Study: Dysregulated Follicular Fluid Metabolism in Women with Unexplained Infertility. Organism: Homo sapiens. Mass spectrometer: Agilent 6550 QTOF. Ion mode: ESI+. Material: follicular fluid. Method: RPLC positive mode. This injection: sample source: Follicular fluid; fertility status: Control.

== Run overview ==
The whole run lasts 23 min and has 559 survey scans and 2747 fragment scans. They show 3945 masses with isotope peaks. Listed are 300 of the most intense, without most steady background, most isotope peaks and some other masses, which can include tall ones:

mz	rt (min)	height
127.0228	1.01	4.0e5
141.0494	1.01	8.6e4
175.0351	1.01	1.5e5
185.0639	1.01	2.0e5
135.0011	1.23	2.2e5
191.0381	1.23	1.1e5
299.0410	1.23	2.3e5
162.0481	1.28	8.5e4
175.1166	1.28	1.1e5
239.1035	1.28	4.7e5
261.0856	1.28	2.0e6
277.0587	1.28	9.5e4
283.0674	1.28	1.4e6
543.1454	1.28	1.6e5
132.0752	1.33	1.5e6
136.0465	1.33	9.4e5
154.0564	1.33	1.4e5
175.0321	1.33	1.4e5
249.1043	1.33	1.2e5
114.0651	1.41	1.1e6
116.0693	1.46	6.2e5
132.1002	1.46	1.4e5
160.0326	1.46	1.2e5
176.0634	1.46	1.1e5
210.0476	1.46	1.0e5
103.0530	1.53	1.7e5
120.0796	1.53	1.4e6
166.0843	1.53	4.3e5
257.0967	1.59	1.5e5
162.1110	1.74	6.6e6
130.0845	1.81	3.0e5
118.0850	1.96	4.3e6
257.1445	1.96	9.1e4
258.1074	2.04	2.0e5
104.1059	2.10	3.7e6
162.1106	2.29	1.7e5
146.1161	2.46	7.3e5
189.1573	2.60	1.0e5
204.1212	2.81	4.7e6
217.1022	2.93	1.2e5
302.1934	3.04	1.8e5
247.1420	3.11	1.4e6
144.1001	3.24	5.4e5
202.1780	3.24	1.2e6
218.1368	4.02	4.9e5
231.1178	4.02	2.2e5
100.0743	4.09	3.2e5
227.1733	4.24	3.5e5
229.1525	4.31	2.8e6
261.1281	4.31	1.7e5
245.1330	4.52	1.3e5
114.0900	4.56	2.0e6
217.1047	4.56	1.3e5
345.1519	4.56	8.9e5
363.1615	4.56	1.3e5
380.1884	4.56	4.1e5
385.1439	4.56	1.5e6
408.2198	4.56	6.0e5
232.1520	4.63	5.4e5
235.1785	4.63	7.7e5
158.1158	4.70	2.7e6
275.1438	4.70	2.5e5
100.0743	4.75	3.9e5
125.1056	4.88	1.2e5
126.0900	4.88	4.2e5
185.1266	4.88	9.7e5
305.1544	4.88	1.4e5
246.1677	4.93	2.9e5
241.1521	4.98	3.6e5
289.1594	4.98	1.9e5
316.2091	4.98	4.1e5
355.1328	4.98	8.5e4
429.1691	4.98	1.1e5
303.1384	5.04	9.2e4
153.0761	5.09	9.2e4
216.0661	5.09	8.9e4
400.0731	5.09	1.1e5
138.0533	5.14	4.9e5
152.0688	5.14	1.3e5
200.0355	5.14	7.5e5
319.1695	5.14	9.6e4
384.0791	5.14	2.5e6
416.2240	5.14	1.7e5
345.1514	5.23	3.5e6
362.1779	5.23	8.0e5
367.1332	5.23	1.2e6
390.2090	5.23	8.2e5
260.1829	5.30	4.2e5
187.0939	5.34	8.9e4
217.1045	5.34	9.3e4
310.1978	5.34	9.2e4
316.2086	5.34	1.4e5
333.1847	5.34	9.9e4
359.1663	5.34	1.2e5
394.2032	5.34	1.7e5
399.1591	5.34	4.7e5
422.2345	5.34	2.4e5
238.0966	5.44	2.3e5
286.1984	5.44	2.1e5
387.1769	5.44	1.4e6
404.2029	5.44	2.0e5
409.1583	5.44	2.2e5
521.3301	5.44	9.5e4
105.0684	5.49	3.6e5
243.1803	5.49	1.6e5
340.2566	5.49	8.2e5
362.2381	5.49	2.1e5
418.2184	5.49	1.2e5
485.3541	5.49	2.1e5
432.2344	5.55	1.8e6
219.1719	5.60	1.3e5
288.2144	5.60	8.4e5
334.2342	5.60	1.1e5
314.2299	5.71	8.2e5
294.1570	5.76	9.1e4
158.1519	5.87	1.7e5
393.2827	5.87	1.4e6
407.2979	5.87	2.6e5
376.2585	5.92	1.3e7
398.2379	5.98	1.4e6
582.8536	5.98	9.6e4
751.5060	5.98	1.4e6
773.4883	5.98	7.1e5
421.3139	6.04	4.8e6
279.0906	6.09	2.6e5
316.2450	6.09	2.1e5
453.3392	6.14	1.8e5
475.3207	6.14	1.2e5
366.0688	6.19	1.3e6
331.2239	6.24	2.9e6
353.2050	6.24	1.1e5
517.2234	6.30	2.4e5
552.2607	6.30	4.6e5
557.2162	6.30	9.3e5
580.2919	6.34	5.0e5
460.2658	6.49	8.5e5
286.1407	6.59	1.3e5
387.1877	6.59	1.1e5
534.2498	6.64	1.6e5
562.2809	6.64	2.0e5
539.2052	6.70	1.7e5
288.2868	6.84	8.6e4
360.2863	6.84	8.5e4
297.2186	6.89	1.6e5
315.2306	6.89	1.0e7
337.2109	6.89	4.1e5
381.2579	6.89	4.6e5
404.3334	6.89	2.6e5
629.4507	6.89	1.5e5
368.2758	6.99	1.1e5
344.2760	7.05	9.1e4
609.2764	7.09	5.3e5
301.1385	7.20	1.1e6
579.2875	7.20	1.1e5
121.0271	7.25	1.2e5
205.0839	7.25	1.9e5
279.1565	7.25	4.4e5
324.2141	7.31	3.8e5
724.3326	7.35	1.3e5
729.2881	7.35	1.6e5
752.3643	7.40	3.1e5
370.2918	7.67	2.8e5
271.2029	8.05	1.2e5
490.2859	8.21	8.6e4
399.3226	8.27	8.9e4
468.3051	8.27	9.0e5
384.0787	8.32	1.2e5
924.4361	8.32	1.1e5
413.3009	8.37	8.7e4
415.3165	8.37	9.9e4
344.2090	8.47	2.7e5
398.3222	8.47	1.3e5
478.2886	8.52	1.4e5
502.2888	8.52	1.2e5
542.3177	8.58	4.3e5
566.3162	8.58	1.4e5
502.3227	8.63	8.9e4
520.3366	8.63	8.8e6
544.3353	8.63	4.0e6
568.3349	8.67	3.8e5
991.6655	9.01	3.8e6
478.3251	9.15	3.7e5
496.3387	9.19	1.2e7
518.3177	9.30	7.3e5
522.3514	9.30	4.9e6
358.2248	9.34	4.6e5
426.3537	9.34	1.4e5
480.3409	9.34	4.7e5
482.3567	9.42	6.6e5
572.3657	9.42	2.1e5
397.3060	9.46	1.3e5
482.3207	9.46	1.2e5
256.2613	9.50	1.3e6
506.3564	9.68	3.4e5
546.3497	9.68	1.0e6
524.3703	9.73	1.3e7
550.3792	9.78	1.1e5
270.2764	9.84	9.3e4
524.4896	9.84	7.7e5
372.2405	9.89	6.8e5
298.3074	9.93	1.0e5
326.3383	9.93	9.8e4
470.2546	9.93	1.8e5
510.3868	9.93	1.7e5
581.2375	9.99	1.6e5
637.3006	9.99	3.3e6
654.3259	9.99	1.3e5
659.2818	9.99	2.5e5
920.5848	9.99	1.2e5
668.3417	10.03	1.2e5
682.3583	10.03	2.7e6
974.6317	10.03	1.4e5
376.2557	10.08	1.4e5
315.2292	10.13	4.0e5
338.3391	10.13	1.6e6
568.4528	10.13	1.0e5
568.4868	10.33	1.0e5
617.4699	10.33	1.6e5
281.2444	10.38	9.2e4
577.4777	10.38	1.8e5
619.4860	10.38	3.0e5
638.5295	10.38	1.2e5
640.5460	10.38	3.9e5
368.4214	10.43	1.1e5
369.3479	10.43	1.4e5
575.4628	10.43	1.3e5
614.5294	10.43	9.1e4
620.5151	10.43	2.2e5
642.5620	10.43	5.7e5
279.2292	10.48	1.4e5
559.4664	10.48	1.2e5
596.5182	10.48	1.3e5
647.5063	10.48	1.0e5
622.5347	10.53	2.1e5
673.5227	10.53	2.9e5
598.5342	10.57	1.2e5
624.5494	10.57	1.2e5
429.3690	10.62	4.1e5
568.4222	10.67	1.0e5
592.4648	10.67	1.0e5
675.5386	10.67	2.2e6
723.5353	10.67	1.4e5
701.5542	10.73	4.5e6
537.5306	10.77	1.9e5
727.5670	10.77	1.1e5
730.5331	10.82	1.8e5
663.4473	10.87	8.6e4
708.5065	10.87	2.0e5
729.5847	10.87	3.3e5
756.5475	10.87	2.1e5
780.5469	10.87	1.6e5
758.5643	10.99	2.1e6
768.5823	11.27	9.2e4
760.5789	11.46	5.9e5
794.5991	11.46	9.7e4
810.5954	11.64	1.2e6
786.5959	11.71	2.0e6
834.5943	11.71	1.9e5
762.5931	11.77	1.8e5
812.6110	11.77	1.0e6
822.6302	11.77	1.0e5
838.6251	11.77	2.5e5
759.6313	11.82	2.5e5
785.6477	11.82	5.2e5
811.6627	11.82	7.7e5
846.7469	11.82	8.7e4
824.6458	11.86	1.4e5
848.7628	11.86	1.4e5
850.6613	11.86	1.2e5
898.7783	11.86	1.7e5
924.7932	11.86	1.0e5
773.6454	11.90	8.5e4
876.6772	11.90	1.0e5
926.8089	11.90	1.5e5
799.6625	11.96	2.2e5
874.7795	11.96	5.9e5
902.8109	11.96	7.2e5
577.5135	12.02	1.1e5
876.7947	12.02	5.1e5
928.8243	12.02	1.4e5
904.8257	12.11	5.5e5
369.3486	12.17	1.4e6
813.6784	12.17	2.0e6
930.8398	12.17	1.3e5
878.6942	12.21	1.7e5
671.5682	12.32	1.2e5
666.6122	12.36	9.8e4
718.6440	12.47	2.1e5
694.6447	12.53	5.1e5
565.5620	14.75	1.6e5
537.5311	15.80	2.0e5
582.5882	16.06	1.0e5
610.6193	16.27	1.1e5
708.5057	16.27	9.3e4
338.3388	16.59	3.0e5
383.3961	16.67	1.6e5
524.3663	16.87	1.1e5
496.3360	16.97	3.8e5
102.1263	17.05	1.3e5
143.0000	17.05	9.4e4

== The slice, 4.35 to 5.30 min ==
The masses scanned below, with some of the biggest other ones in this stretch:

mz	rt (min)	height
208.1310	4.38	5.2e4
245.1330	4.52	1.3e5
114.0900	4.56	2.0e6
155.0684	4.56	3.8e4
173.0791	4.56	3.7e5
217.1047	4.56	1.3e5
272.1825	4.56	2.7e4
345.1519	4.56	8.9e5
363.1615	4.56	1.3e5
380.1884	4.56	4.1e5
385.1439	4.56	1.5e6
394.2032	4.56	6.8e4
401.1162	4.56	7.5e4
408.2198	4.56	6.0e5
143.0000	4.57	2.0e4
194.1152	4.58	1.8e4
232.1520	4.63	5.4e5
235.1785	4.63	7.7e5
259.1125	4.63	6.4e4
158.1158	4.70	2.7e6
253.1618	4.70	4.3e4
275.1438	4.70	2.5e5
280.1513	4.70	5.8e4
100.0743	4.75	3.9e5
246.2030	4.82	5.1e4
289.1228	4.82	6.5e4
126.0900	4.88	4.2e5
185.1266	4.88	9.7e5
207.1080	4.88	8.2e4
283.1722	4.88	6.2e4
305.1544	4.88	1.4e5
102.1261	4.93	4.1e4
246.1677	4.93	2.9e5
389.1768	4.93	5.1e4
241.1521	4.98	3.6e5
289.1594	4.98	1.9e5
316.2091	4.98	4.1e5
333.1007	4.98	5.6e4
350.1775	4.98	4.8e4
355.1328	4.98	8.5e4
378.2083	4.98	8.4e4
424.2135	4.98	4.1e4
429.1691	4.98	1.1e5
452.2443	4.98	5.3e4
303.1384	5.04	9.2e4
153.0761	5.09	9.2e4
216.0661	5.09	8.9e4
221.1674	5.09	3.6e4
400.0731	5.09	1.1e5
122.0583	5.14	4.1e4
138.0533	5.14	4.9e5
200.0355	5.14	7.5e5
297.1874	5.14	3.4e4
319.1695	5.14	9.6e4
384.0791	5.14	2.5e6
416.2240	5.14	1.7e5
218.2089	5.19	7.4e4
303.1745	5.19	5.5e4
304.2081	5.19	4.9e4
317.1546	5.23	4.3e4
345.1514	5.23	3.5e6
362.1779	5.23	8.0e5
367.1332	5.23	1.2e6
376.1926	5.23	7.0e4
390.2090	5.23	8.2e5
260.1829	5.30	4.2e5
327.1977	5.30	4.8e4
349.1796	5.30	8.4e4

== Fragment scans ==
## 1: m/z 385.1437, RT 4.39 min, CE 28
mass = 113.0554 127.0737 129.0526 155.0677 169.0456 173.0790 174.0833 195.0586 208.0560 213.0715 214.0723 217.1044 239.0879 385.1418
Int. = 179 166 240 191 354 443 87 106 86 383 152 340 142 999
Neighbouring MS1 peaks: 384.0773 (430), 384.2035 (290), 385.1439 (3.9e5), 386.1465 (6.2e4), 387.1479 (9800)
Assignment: C16H26NaO9+; most likely C16H26O9 as [M+Na]+. No structure assigned. Confidence 0.94. Class: Carboxylic acids and derivatives.
Candidates for C16H26O9 [M+Na]+, with the chance of each:
O=C(O)CCCCC(=O)OCCOC(=O)CCCCC(=O)OCCO (in silico), p=0.19
none of these, p=0.81
Peaks:
113.0554: C4H10NaO2+
127.0737: C7H11O2+
129.0526: C6H9O3+
155.0677: C8H11O3+
169.0456: C6H10NaO4+
173.0790: C8H13O4+
213.0715: C8H14NaO5+
217.1044: C10H17O5+
239.0879: C12H15O5+
385.1418: C16H26NaO9+ (precursor)

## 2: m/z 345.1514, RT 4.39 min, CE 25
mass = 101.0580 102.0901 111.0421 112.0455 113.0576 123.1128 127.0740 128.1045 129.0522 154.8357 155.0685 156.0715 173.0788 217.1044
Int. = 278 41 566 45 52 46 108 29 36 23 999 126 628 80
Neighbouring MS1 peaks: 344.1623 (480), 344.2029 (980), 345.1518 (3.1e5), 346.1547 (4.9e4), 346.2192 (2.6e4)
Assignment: Best ion formula, uncertain: C16H25O8+. Confidence 0.67.
Peaks:
101.0580: C5H9O2+
111.0421: C6H7O2+
113.0576: C6H9O2+
127.0740: C7H11O2+
155.0685: C8H11O3+
173.0788: C8H13O4+
217.1044: C10H17O5+

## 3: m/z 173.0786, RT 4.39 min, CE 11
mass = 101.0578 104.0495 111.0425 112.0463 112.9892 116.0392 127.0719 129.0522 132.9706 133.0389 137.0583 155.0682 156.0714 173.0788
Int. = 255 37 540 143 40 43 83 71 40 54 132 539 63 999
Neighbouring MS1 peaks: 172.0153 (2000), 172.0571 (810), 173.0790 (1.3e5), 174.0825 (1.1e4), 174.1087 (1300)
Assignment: Appears at about the same time as scan 1, which has this ion among its fragments, so it may be a piece broken off in the ion source. Without that clue: Best ion formula, uncertain: C8H13O4+. May be an in-source fragment. Confidence 0.77.
Peaks:
101.0578: C5H9O2+ loss of C3H4O2
111.0425: C6H7O2+ loss of C2H6O2
129.0522: C6H9O3+ loss of C2H4O
137.0583: C8H9O2+ loss of 2 H2O
155.0682: C8H11O3+ loss of H2O
173.0788: C8H13O4+ (precursor)

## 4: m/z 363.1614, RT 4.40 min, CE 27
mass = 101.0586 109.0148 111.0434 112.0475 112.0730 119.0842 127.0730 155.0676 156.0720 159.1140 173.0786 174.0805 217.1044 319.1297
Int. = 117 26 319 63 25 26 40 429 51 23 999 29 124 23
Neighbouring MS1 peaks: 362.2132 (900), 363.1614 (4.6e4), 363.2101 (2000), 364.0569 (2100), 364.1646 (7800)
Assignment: Elutes with scan 1, and the two masses fit one molecule, C16H26O9, as [M+Na]+ there and [M+H]+ here. [M+H]+ of C16H26O9; best candidate, uncertain: O=C(O)CCCCC(=O)OCCOCCOC(=O)CCCCC(=O)O. Confidence 0.55. Class: Carboxylic acids and derivatives.
Candidates for C16H26O9 [M+H]+, with the chance of each:
O=C(O)CCCCC(=O)OCCOCCOC(=O)CCCCC(=O)O, p=0.55
none of these, p=0.45
Peaks:
101.0586: C5H9O2+
111.0434: C6H7O2+
155.0676: C8H11O3+
173.0786: C8H13O4+
217.1044: C10H17O5+

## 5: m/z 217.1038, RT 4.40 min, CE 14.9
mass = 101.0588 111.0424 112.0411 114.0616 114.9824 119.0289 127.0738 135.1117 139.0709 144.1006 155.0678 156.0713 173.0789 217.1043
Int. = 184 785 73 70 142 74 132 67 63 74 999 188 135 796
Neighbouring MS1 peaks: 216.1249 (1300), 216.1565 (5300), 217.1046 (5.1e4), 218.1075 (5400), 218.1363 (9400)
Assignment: Appears at about the same time as scan 4, whose fragments include this mass, so it may be a piece formed before the scan. Without that clue: [M+H]+ of C10H16O5; best candidate, uncertain: Lactone G (AA-DEG), O=C1CCCCC(=O)OCCOCCO1. This scan alone may not settle the call. Confidence 0.57.
Candidates for C10H16O5 [M+H]+, with the chance of each:
Lactone G (AA-DEG), O=C1CCCCC(=O)OCCOCCO1, p=0.57
none of these, p=0.43
Peaks:
101.0588: C5H9O2+
111.0424: C6H7O2+
127.0738: C7H11O2+ loss of C3H6O3
155.0678: C8H11O3+ loss of C2H6O2
173.0789: C8H13O4+ loss of C2H4O
217.1043: C10H17O5+ (precursor)

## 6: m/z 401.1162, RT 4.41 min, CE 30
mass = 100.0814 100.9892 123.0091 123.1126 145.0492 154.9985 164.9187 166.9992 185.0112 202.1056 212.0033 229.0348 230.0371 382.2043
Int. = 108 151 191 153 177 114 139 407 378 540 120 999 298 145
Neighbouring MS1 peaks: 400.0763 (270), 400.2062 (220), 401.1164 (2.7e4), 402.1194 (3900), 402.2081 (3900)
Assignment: Comes out with scan 4, and the two masses fit one molecule, C16H26O9, as [M+H]+ there and [M+K]+ here. That would make the ion C16H26KO9+.

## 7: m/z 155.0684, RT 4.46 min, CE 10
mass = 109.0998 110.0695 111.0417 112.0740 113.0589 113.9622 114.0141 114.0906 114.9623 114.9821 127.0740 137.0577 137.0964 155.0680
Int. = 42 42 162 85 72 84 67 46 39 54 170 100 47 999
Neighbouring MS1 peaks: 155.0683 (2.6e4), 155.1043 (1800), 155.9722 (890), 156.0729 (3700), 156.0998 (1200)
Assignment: Comes out with scan 4, which has this ion among its fragments, so it may be a piece formed before the scan. Going by this scan only: Best ion formula, uncertain: C8H11O3+.

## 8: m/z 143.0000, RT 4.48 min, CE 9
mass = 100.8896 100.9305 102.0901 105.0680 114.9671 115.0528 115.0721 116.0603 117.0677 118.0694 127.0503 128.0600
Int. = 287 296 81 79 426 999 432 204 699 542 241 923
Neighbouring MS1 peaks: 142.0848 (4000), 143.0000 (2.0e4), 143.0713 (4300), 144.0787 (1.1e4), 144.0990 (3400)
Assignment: No confident formula. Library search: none.

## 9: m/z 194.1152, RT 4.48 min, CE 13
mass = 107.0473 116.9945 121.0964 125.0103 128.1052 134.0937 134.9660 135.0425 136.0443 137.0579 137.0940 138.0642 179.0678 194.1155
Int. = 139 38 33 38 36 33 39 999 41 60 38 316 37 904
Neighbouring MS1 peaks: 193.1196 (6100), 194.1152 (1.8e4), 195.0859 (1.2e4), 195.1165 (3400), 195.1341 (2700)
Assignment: Best ion formula, uncertain: C11H16NO2+. Confidence 0.58.
Peaks:
107.0473: C7H7O+ loss of C4H9NO
135.0425: C8H7O2+ loss of C3H9N
137.0579: C8H9O2+ loss of C3H7N
194.1155: C11H16NO2+ (precursor)

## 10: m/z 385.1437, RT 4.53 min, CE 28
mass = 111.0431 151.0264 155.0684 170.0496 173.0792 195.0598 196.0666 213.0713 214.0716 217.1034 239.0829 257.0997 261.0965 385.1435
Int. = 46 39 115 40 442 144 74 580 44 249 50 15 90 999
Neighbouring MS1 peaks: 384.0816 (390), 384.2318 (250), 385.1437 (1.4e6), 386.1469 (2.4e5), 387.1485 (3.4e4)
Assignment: Elutes with scan 4, and together they fit one molecule, C16H26O9, as [M+H]+ there and [M+Na]+ here. The ion is then C16H26NaO9+.
Candidates for C16H26O9 [M+Na]+, with the chance of each:
O=C(O)CCCCC(=O)OCCOC(=O)CCCCC(=O)OCCO (in silico), p=0.19
none of these, p=0.81
Peaks:
111.0431: C6H7O2+
155.0684: C8H11O3+
173.0792: C8H13O4+
195.0598: C8H12NaO4+
213.0713: C8H14NaO5+
385.1435: C16H26NaO9+ (precursor)

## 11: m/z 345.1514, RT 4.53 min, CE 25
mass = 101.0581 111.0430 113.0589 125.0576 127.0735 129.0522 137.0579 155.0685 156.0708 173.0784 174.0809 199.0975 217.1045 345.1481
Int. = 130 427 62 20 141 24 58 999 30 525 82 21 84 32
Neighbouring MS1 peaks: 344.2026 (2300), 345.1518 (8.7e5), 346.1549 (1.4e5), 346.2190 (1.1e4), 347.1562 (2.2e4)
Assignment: Appears at about the same time as scan 4, and together they fit one molecule, C16H26O9, as [M+H]+ there and [M+H-H2O]+ here. That would make the ion C16H25O8+.
Peaks:
101.0581: C5H9O2+
111.0430: C6H7O2+
113.0589: C6H9O2+
127.0735: C7H11O2+
137.0579: C8H9O2+
155.0685: C8H11O3+
173.0784: C8H13O4+
217.1045: C10H17O5+
345.1481: C16H25O8+ (precursor)

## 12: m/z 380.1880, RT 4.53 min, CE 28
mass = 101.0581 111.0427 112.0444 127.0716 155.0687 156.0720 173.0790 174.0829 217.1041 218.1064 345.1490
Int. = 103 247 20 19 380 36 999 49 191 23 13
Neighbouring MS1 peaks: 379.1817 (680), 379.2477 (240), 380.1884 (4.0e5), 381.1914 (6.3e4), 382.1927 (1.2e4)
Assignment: Elutes with scan 4, and together they fit one molecule, C16H26O9, as [M+H]+ there and [M+NH4]+ here. [M+NH4]+ of C16H26O9; best candidate, uncertain: O=C(O)CCCCC(=O)OCCOCCOC(=O)CCCCC(=O)O. Confidence 0.61. Class: Carboxylic acids and derivatives.
Candidates for C16H26O9 [M+NH4]+, with the chance of each:
O=C(O)CCCCC(=O)OCCOCCOC(=O)CCCCC(=O)O, p=0.61
none of these, p=0.39
Peaks:
101.0581: C5H9O2+
111.0427: C6H7O2+
155.0687: C8H11O3+
173.0790: C8H13O4+
217.1041: C10H17O5+

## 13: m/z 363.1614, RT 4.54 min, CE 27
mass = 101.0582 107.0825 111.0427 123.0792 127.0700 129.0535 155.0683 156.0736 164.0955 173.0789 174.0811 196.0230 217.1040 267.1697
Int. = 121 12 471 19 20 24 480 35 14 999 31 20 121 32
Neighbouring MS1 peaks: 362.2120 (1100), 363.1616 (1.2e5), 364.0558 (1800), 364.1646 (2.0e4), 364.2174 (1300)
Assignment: Elutes with scan 1, and the two masses fit one molecule, C16H26O9, as [M+Na]+ there and [M+H]+ here. [M+H]+ of C16H26O9; best candidate, uncertain: O=C(O)CCCCC(=O)OCCOCCOC(=O)CCCCC(=O)O. Confidence 0.56. Class: Carboxylic acids and derivatives.
Candidates for C16H26O9 [M+H]+, with the chance of each:
O=C(O)CCCCC(=O)OCCOCCOC(=O)CCCCC(=O)O, p=0.56
none of these, p=0.44
Peaks:
101.0582: C5H9O2+
111.0427: C6H7O2+
155.0683: C8H11O3+
173.0789: C8H13O4+
217.1040: C10H17O5+

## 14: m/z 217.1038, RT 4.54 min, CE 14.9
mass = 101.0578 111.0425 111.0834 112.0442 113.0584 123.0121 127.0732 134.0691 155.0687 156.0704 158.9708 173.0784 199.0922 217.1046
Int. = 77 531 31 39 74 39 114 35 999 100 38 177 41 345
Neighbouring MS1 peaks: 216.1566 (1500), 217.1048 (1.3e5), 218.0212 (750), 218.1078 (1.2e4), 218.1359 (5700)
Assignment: Comes out with scan 4, which has this ion among its fragments, so it may be a piece broken off in the ion source. Without that clue: The ion is C10H17O5+. May be an in-source fragment. Confidence 0.99.
Peaks:
101.0578: C5H9O2+
111.0425: C6H7O2+
113.0584: C6H9O2+
127.0732: C7H11O2+ loss of C3H6O3
155.0687: C8H11O3+ loss of C2H6O2
173.0784: C8H13O4+ loss of C2H4O
217.1046: C10H17O5+ (precursor)

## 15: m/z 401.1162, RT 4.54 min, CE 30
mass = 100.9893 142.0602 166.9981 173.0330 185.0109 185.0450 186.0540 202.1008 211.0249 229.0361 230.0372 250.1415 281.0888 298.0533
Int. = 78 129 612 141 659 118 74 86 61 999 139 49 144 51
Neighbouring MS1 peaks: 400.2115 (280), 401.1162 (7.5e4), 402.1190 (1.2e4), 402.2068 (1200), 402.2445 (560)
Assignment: Comes out with scan 4, and together they fit one molecule, C16H26O9, as [M+H]+ there and [M+K]+ here. The ion is then C16H26KO9+.

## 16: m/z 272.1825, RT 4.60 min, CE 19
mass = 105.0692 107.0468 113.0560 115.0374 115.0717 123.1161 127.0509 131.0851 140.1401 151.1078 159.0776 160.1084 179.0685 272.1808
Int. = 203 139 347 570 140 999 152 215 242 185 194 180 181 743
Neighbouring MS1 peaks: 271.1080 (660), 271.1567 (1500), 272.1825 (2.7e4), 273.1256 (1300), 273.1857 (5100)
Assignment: Best ion formula, uncertain: C14H26NO4+. This scan alone may not settle the call.

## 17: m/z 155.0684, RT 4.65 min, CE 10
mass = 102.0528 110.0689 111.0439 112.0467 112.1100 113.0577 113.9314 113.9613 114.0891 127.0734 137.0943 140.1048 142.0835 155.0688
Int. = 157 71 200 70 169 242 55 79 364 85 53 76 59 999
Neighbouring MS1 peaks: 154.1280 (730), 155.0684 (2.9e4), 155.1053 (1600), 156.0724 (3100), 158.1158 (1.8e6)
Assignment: This mass peaks at the same time as that of scan 4, which has this ion among its fragments, so it may be a piece formed before the scan. From this scan alone: Best ion formula, uncertain: C8H11O3+. The call may need more than this one scan.

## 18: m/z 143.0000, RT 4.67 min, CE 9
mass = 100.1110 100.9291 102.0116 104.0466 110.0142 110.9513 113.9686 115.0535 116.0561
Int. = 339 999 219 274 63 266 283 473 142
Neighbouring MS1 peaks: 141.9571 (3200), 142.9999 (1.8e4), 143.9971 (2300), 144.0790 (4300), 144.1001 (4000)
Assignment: No confident formula. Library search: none.

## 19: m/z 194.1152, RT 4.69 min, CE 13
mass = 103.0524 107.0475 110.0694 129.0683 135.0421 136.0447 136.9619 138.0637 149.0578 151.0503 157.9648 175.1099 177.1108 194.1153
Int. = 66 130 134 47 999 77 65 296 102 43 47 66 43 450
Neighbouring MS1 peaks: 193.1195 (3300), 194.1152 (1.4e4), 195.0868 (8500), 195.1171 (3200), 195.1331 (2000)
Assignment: The ion is C11H16NO2+. Confidence 0.92.
Peaks:
103.0524: C8H7+ loss of C3H9NO2
107.0475: C7H7O+ loss of C4H9NO
129.0683: C10H9+
135.0421: C8H7O2+ loss of C3H9N
149.0578: C9H9O2+ loss of C2H7N
194.1153: C11H16NO2+ (precursor)

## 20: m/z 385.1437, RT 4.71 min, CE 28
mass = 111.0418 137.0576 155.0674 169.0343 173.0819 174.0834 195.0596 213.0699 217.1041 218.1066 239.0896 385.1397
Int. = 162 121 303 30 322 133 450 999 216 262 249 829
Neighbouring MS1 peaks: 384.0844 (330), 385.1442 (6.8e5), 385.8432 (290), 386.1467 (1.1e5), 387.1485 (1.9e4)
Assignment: This mass peaks at the same time as that of scan 4, and the two masses fit one molecule, C16H26O9, as [M+H]+ there and [M+Na]+ here. The ion is then C16H26NaO9+.
Candidates for C16H26O9 [M+Na]+, with the chance of each:
O=C(O)CCCCC(=O)OCCOC(=O)CCCCC(=O)OCCO (in silico), p=0.19
none of these, p=0.81
Peaks:
111.0418: C6H7O2+
137.0576: C8H9O2+
195.0596: C8H12NaO4+
213.0699: C8H14NaO5+
217.1041: C10H17O5+
239.0896: C12H15O5+
385.1397: C16H26NaO9+ (precursor)

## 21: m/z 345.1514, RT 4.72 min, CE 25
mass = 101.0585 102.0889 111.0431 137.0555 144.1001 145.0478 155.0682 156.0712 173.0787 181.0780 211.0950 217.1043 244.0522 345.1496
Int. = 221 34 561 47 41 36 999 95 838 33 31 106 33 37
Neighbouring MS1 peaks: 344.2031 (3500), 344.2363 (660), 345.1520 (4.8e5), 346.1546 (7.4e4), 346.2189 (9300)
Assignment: This mass peaks at the same time as that of scan 4, and together they fit one molecule, C16H26O9, as [M+H]+ there and [M+H-H2O]+ here. The ion is then C16H25O8+.
Peaks:
101.0585: C5H9O2+
111.0431: C6H7O2+
155.0682: C8H11O3+
173.0787: C8H13O4+
217.1043: C10H17O5+
345.1496: C16H25O8+ (precursor)

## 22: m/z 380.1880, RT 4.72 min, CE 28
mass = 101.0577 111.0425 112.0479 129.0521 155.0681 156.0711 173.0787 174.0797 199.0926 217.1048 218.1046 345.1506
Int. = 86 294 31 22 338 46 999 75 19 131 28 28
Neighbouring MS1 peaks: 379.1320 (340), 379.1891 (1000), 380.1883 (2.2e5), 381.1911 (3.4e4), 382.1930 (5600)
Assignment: This mass peaks at the same time as that of scan 4, and together they fit one molecule, C16H26O9, as [M+H]+ there and [M+NH4]+ here. [M+NH4]+ of C16H26O9; best candidate, uncertain: O=C(O)CCCCC(=O)OCCOCCOC(=O)CCCCC(=O)O. Confidence 0.61. Class: Carboxylic acids and derivatives.
Candidates for C16H26O9 [M+NH4]+, with the chance of each:
O=C(O)CCCCC(=O)OCCOCCOC(=O)CCCCC(=O)O, p=0.61
none of these, p=0.39
Peaks:
101.0577: C5H9O2+
111.0425: C6H7O2+
155.0681: C8H11O3+
173.0787: C8H13O4+
217.1048: C10H17O5+

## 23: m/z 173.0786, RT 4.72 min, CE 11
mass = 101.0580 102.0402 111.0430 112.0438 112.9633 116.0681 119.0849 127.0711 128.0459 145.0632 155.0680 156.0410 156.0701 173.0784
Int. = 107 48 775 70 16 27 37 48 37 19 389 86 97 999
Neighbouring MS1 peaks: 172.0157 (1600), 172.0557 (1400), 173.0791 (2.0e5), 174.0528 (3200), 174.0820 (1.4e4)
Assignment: This mass peaks at the same time as that of scan 1, whose fragments include this mass, so it may be a piece formed before the scan. From this scan alone: Best ion formula, uncertain: C8H13O4+. May be an in-source fragment. Confidence 0.59.
Peaks:
101.0580: C5H9O2+ loss of C3H4O2
111.0430: C6H7O2+ loss of C2H6O2
155.0680: C8H11O3+ loss of H2O
173.0784: C8H13O4+ (precursor)

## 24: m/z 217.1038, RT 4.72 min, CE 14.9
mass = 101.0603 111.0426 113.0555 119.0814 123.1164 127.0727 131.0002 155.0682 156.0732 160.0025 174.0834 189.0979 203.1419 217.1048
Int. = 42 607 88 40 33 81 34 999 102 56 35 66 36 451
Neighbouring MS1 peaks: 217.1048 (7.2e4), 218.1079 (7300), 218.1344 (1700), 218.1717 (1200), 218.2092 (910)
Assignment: This mass peaks at the same time as that of scan 4, which has this ion among its fragments, so it may be a piece formed before the scan. Going by this scan only: [M+H]+ of C10H16O5; best candidate, uncertain: Lactone G (AA-DEG), O=C1CCCCC(=O)OCCOCCO1. This scan alone may not settle the call. Confidence 0.56.
Candidates for C10H16O5 [M+H]+, with the chance of each:
Lactone G (AA-DEG), O=C1CCCCC(=O)OCCOCCO1, p=0.56
none of these, p=0.44
Peaks:
111.0426: C6H7O2+
155.0682: C8H11O3+ loss of C2H6O2
217.1048: C10H17O5+ (precursor)

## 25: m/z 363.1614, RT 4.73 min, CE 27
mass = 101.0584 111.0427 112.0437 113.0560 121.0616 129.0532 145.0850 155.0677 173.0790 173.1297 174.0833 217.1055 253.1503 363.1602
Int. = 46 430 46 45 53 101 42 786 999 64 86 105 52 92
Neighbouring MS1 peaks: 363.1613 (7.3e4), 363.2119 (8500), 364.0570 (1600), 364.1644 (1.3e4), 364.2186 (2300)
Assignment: This mass peaks at the same time as that of scan 1, and the two masses fit one molecule, C16H26O9, as [M+Na]+ there and [M+H]+ here. [M+H]+ of C16H26O9; best candidate, uncertain: O=C(O)CCCCC(=O)OCCOCCOC(=O)CCCCC(=O)O. Confidence 0.53. Class: Carboxylic acids and derivatives.
Candidates for C16H26O9 [M+H]+, with the chance of each:
O=C(O)CCCCC(=O)OCCOCCOC(=O)CCCCC(=O)O, p=0.53
none of these, p=0.47
Peaks:
101.0584: C5H9O2+
111.0427: C6H7O2+
129.0532: C6H9O3+
145.0850: C7H13O3+
155.0677: C8H11O3+
173.0790: C8H13O4+
173.1297: C13H17+
217.1055: C10H17O5+
363.1602: C16H27O9+ (precursor)

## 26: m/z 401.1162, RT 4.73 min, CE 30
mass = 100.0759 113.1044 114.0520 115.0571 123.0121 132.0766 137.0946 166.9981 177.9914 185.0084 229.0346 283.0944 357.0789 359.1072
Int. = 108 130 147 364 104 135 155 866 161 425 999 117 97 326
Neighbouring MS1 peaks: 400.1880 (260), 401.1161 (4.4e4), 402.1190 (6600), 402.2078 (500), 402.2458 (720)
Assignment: This mass peaks at the same time as that of scan 4, and together they fit one molecule, C16H26O9, as [M+H]+ there and [M+K]+ here. The ion is then C16H26KO9+.

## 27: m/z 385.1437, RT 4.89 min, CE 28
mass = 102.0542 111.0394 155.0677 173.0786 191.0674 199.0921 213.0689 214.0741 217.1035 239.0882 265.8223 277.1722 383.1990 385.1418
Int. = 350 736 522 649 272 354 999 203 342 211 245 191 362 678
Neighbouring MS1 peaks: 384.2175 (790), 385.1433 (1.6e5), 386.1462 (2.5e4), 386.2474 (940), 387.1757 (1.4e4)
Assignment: This mass peaks at the same time as that of scan 4, and together they fit one molecule, C16H26O9, as [M+H]+ there and [M+Na]+ here. That would make the ion C16H26NaO9+.
Candidates for C16H26O9 [M+Na]+, with the chance of each:
O=C(O)CCCCC(=O)OCCOC(=O)CCCCC(=O)OCCO (in silico), p=0.17
none of these, p=0.83
Peaks:
111.0394: C4H8NaO2+
155.0677: C8H11O3+
173.0786: C8H13O4+
191.0674: C11H11O3+
199.0921: C8H16NaO4+
239.0882: C12H15O5+
385.1418: C16H26NaO9+ (precursor)

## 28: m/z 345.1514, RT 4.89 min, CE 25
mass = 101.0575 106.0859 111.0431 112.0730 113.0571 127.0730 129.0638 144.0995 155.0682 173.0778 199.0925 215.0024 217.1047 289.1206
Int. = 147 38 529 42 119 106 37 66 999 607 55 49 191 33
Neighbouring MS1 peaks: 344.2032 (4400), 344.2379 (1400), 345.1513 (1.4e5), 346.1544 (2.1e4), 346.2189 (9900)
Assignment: This mass peaks at the same time as that of scan 4, and the two masses fit one molecule, C16H26O9, as [M+H]+ there and [M+H-H2O]+ here. That would make the ion C16H25O8+.
Peaks:
101.0575: C5H9O2+
111.0431: C6H7O2+
127.0730: C7H11O2+
155.0682: C8H11O3+
173.0778: C8H13O4+
217.1047: C10H17O5+

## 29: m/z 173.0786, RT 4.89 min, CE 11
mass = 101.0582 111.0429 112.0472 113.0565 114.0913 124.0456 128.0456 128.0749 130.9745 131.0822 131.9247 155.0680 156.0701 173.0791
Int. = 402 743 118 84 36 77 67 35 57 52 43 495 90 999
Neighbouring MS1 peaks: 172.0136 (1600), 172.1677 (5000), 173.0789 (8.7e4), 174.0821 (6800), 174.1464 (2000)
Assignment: This mass peaks at the same time as that of scan 1, whose fragments include this mass, so it may be a piece formed before the scan. Without that clue: C8H13O4+; most likely C8H12O4 as [M+H]+. No structure assigned. Confidence 0.74.
Candidates, with the chance of each:
6-(2-hydroxyethoxy)-6-oxohexanoic acid, O=C(O)CCCCC(=O)OCCO as [M+H-H2O]+, p=0.10
1,4-dioxecane-5,10-dione, O=C1CCCCC(=O)OCCO1 as [M+H]+, p=0.09
none of these, p=0.81
Peaks:
101.0582: C5H9O2+ loss of C3H4O2
111.0429: C6H7O2+ loss of C2H6O2
155.0680: C8H11O3+ loss of H2O
173.0791: C8H13O4+ (precursor)

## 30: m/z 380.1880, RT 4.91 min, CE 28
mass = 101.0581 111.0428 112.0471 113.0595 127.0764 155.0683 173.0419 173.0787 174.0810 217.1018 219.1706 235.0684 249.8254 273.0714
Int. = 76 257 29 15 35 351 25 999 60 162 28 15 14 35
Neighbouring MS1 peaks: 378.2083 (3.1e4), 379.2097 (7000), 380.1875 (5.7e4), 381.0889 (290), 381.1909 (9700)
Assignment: This mass peaks at the same time as that of scan 4, and the two masses fit one molecule, C16H26O9, as [M+H]+ there and [M+NH4]+ here. [M+NH4]+ of C16H26O9; best candidate, uncertain: O=C(O)CCCCC(=O)OCCOCCOC(=O)CCCCC(=O)O. Confidence 0.60. Class: Carboxylic acids and derivatives.
Candidates for C16H26O9 [M+NH4]+, with the chance of each:
O=C(O)CCCCC(=O)OCCOCCOC(=O)CCCCC(=O)O, p=0.60
none of these, p=0.40
Peaks:
101.0581: C5H9O2+
111.0428: C6H7O2+
155.0683: C8H11O3+
173.0787: C8H13O4+

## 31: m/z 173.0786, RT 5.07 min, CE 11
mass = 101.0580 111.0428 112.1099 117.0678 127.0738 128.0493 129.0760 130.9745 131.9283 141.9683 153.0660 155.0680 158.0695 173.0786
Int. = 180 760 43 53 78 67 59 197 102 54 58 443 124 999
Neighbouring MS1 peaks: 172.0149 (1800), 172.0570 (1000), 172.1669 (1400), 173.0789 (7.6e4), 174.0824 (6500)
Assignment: This mass peaks at the same time as that of scan 1, whose fragments include this mass, so it may be a piece broken off in the ion source. From this scan alone: Best ion formula, uncertain: C8H13O4+. May be an in-source fragment. Confidence 0.64.
Peaks:
101.0580: C5H9O2+ loss of C3H4O2
111.0428: C6H7O2+ loss of C2H6O2
127.0738: C7H11O2+ loss of CH2O2
155.0680: C8H11O3+ loss of H2O
173.0786: C8H13O4+ (precursor)

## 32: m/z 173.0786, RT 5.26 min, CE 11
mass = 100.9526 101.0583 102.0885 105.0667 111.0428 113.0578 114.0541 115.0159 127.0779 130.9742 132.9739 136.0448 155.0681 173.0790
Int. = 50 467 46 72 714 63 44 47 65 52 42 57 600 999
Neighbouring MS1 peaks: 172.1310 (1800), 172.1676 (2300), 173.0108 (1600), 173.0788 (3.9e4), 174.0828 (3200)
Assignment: This mass peaks at the same time as that of scan 1, which has this ion among its fragments, so it may be a piece formed before the scan. From this scan alone: Best ion formula, uncertain: C7H10N4Na+. May be an in-source fragment.

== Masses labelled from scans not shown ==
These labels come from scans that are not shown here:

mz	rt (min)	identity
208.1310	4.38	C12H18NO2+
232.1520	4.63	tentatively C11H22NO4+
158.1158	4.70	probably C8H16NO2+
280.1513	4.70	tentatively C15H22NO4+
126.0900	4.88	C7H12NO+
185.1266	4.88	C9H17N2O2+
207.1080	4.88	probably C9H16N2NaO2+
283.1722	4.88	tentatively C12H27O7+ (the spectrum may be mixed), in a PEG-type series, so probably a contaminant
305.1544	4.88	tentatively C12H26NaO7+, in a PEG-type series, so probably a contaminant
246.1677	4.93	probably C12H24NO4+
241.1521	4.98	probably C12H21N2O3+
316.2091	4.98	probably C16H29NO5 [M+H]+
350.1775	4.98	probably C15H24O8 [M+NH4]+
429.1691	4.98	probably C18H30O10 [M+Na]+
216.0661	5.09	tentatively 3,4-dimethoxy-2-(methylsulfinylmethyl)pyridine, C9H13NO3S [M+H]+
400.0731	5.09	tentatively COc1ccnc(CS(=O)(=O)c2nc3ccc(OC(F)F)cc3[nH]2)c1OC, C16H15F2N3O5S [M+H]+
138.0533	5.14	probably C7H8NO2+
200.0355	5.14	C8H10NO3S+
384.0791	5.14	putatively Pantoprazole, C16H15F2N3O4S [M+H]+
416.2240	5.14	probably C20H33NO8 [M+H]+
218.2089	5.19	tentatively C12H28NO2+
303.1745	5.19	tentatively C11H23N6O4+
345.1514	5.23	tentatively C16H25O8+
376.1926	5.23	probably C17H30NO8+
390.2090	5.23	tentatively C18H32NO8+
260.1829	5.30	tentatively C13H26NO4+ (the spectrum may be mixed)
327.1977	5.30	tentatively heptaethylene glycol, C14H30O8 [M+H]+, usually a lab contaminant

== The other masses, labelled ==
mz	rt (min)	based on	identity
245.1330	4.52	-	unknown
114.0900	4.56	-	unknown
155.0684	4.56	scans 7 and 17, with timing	C8H11O3+, probably an in-source fragment of the molecule that gives 380.1884 (tentatively O=C(O)CCCCC(=O)OCCOCCOC(=O)CCCCC(=O)O), usually a lab contaminant
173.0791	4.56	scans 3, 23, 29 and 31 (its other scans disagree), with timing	C8H13O4+, probably an in-source fragment of the molecule that gives 380.1884 (tentatively O=C(O)CCCCC(=O)OCCOCCOC(=O)CCCCC(=O)O), usually a lab contaminant
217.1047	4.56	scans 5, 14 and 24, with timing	tentatively Lactone G (AA-DEG), C10H16O5 [M+H]+, usually a lab contaminant, though it may just be an in-source fragment of the molecule that gives 380.1884 (tentatively O=C(O)CCCCC(=O)OCCOCCOC(=O)CCCCC(=O)O), usually a lab contaminant
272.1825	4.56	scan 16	tentatively C14H26NO4+
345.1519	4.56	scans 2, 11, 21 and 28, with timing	probably [M+H-H2O]+ of the molecule that gives 380.1884 (tentatively O=C(O)CCCCC(=O)OCCOCCOC(=O)CCCCC(=O)O), usually a lab contaminant
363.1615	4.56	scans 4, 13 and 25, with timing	probably [M+H]+ of the molecule that gives 380.1884 (tentatively O=C(O)CCCCC(=O)OCCOCCOC(=O)CCCCC(=O)O), usually a lab contaminant
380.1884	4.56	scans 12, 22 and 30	tentatively O=C(O)CCCCC(=O)OCCOCCOC(=O)CCCCC(=O)O, C16H26O9 [M+NH4]+, usually a lab contaminant
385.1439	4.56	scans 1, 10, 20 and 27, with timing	probably [M+Na]+ of the molecule that gives 380.1884 (tentatively O=C(O)CCCCC(=O)OCCOCCOC(=O)CCCCC(=O)O), usually a lab contaminant
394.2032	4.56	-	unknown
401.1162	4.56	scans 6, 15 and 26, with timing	probably [M+K]+ of the molecule that gives 380.1884 (tentatively O=C(O)CCCCC(=O)OCCOCCOC(=O)CCCCC(=O)O), usually a lab contaminant
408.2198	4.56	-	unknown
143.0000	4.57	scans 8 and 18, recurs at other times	unknown (perhaps background, or a peak's tail)
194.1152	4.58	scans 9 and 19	tentatively C11H16NO2+
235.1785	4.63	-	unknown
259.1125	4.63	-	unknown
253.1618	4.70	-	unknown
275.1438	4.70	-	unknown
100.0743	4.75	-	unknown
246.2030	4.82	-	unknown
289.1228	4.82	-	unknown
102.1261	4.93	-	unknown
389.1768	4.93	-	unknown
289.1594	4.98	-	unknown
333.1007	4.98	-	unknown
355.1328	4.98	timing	probably [M+Na]+ of the molecule that gives 350.1775 (C15H24O8)
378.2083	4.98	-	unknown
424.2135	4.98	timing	probably [M+NH4]+ of the molecule that gives 429.1691 (C18H30O10)
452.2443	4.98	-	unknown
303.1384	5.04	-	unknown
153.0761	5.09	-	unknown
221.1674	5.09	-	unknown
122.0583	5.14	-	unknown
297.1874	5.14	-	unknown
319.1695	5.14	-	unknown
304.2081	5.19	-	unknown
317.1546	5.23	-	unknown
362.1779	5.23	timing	probably [M+NH4]+ of the molecule that gives 345.1514 (tentatively C16H24O8)
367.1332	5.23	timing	probably [M+Na]+ of the molecule that gives 345.1514 (tentatively C16H24O8)
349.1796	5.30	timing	probably [M+Na]+ of the molecule that gives 327.1977 (tentatively heptaethylene glycol), usually a lab contaminant

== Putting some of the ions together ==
- At 4.56 min, 7 masses probably come from one molecule, tentatively O=C(O)CCCCC(=O)OCCOCCOC(=O)CCCCC(=O)O (C16H26O9), usually a lab contaminant: 380.1884 [M+NH4]+, 363.1615 [M+H]+, 385.1439 [M+Na]+, 401.1162 [M+K]+, 345.1519 [M+H-H2O]+, 155.0684 fragment and 173.0791 fragment.
- At 4.98 min, 2 masses probably come from one molecule, C18H30O10: 429.1691 [M+Na]+ and 424.2135 [M+NH4]+.
- At 4.98 min, 2 masses probably come from one molecule, C15H24O8: 350.1775 [M+NH4]+ and 355.1328 [M+Na]+.
- At 5.23 min, 3 masses probably come from one molecule, C16H24O8: 345.1514 [M+H]+, 367.1332 [M+Na]+ and 362.1779 [M+NH4]+.
- At 5.30 min, 2 masses probably come from one molecule, tentatively heptaethylene glycol (C14H30O8), usually a lab contaminant: 327.1977 [M+H]+ and 349.1796 [M+Na]+.